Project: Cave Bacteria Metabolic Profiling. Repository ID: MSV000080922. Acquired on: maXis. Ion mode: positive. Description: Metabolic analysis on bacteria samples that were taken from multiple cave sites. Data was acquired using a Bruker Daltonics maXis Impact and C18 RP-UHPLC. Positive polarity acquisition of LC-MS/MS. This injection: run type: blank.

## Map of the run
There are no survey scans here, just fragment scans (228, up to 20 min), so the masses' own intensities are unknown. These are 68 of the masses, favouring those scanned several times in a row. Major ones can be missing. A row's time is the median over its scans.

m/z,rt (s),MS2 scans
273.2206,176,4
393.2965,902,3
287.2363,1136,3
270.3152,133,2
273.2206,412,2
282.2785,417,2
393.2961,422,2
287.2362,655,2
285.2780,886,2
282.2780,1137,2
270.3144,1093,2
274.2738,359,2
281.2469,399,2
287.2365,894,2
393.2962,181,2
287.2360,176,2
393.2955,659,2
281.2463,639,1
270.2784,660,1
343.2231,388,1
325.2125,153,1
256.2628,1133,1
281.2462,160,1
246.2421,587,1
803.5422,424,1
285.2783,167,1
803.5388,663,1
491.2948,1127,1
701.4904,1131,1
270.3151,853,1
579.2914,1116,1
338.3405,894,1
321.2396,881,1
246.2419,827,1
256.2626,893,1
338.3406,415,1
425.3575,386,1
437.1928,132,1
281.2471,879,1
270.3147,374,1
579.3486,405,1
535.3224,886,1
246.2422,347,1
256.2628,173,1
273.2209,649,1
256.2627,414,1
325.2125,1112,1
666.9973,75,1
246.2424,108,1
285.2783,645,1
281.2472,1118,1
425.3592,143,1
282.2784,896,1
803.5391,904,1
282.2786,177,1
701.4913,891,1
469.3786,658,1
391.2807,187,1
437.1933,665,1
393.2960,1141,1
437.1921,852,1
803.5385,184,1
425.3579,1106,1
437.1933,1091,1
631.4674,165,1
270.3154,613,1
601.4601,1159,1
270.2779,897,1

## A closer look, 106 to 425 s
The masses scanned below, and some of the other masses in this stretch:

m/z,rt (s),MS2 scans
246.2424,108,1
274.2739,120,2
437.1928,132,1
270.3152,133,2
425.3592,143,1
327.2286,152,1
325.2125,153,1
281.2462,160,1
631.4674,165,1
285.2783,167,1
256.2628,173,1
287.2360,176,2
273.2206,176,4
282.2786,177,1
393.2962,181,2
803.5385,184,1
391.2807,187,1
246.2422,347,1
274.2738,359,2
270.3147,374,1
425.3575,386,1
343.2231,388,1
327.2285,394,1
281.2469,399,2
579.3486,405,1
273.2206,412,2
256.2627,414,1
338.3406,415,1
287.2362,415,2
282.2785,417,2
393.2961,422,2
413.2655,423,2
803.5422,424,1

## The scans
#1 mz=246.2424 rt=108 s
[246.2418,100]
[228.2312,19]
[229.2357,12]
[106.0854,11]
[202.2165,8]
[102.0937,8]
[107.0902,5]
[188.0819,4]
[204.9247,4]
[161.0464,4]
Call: Tentative composition C14H32NO2+.

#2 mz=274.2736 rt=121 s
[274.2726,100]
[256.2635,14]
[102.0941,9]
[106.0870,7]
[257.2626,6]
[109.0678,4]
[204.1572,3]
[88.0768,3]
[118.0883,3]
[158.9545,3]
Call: Tentative composition C16H36NO2+.

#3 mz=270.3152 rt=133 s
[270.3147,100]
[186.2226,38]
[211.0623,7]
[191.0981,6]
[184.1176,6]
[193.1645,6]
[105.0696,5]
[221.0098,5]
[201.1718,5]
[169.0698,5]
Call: Tentative composition C18H40N+.

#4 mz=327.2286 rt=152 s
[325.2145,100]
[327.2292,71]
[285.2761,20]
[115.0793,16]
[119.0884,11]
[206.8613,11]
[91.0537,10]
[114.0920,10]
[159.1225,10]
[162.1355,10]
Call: Tentative formulas, best first: C17H31N2O4+ 0.10.

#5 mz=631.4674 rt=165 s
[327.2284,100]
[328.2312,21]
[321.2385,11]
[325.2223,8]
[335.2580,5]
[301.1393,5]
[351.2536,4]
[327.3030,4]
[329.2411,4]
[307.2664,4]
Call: Tentative formulas, best first: C37H63N2O6+ 0.15.

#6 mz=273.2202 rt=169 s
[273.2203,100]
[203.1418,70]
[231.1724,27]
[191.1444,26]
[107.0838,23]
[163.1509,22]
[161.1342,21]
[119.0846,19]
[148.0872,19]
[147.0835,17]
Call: Tentative composition C19H29O+. Confidence 0.85.
Assigned peaks:
  273.2203: C19H29O+ precursor
  231.1724: C16H23O+
  203.1418: C14H19O+
  191.1444: C13H19O+
  161.1342: C12H17+
  119.0846: C9H11+
  107.0838: C8H11+

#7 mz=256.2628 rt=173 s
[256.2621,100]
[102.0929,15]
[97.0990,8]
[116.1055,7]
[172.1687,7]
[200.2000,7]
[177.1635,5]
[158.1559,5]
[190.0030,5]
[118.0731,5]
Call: Tentative composition C16H34NO+.

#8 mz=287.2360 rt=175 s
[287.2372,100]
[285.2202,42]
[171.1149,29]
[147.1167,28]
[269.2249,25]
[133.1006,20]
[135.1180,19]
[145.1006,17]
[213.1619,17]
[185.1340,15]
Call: Composition C20H31O+; not identified further. Confidence 1.00.
Assigned peaks:
  287.2372: C20H31O+ precursor
  269.2249: C20H29+
  213.1619: C16H21+
  185.1340: C14H17+
  147.1167: C11H15+
  145.1006: C11H13+
  135.1180: C10H15+
  133.1006: C10H13+

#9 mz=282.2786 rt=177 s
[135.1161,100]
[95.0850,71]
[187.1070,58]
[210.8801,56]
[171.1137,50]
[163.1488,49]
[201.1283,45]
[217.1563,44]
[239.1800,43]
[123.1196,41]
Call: Tentative composition C18H36NO+. Much of the strong signal is not assigned to this ion.

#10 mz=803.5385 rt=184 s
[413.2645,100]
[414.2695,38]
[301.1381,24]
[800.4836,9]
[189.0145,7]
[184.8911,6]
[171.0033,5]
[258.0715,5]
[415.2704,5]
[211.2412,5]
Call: Tentative composition C48H76NaO8+. Confidence 0.79.
Assigned peaks:
  301.1381: C16H22NaO4+
  211.2412: C15H31+
  189.0145: C8H6NaO4+

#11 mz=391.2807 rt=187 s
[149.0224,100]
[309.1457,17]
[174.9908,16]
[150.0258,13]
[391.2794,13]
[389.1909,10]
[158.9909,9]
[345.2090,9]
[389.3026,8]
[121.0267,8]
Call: C24H39O4+; most likely C24H38O4 as [M+H]+. No structure assigned. Confidence 0.78. Class: Benzene and substituted derivatives. This scan alone may not settle the call.
Assigned peaks:
  149.0224: C8H5O3+
  121.0267: C7H5O2+

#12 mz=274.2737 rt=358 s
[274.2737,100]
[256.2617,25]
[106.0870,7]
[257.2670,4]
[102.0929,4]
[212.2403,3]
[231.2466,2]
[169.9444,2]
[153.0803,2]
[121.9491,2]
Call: C16H36NO2+; most likely C16H35NO2 as [M+H]+. No structure assigned. Confidence 0.80.
Assigned peaks:
  274.2737: C16H36NO2+ precursor
  256.2617: C16H34NO+
  106.0870: C4H12NO2+
  102.0929: C5H12NO+

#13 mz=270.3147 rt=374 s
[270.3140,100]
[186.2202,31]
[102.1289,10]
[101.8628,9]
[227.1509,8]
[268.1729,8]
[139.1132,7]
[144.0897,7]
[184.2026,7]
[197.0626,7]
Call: Tentative composition C18H40N+.

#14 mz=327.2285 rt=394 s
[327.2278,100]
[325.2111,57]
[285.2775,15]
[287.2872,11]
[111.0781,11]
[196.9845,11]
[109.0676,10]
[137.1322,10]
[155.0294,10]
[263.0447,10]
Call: Tentative composition C20H32NaO2+. Another ion of the same compound would help confirm this.

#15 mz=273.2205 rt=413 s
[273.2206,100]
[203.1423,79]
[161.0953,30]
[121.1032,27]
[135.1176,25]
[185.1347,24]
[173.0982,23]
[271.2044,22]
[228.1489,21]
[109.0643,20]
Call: Tentative composition C19H29O+. Confidence 0.85.
Assigned peaks:
  273.2206: C19H29O+ precursor
  203.1423: C14H19O+
  185.1347: C14H17+
  173.0982: C12H13O+
  161.0953: C11H13O+
  135.1176: C10H15+
  121.1032: C9H13+
  109.0643: C7H9O+

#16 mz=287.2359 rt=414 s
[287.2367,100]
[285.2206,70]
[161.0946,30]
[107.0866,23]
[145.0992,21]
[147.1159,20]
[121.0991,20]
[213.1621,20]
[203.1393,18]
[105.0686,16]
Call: Composition C20H31O+; not identified further. Confidence 1.00.
Assigned peaks:
  287.2367: C20H31O+ precursor
  213.1621: C16H21+
  161.0946: C11H13O+
  147.1159: C11H15+
  107.0866: C8H11+
  105.0686: C8H9+

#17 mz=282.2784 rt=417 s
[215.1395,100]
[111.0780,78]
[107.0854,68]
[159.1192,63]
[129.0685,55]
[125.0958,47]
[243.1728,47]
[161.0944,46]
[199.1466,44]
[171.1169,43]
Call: Tentative composition C18H36NO+. This scan alone may not settle the call. Much of the strong signal is not assigned to this ion.

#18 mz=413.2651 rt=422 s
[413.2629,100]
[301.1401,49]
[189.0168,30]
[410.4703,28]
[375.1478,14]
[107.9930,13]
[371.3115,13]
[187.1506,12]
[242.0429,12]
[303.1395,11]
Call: Tentative composition C24H38NaO4+.

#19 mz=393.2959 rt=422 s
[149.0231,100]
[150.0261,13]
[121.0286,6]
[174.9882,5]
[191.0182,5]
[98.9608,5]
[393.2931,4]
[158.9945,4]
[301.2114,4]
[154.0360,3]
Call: Tentative composition C22H42NaO4+. This scan alone may not settle the call.

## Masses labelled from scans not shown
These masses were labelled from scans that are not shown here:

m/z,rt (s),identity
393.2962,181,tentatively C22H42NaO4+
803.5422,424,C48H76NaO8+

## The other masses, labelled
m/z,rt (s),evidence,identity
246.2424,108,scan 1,tentatively C14H32NO2+
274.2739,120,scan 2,tentatively C16H36NO2+
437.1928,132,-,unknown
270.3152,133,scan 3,tentatively C18H40N+
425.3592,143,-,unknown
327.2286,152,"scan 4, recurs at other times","unknown (perhaps background, or a peak's tail)"
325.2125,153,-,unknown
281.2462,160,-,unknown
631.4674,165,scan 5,unknown
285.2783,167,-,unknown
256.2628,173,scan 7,tentatively C16H34NO+
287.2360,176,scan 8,C20H31O+
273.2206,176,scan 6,tentatively C19H29O+
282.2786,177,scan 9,tentatively C18H36NO+ (the spectrum may be mixed)
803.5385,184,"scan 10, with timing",probably [2M+Na]+ of the molecule that gives 391.2807 (C24H38O4)
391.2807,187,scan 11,probably C24H38O4 [M+H]+
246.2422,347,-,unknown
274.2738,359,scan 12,probably C16H35NO2 [M+H]+
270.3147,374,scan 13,tentatively C18H40N+
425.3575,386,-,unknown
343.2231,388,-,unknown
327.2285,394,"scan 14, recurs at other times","tentatively C20H32NaO2+ (perhaps background, or a peak's tail)"
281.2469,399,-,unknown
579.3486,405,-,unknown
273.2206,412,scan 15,tentatively C19H29O+
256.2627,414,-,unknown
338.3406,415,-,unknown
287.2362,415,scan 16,C20H31O+
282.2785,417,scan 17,tentatively C18H36NO+ (the spectrum may be mixed)
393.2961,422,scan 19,tentatively C22H42NaO4+
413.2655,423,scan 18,tentatively C24H38NaO4+

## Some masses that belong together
- At 187 s, 2 masses probably come from one molecule, C24H38O4: 391.2807 [M+H]+ and 803.5385 [2M+Na]+.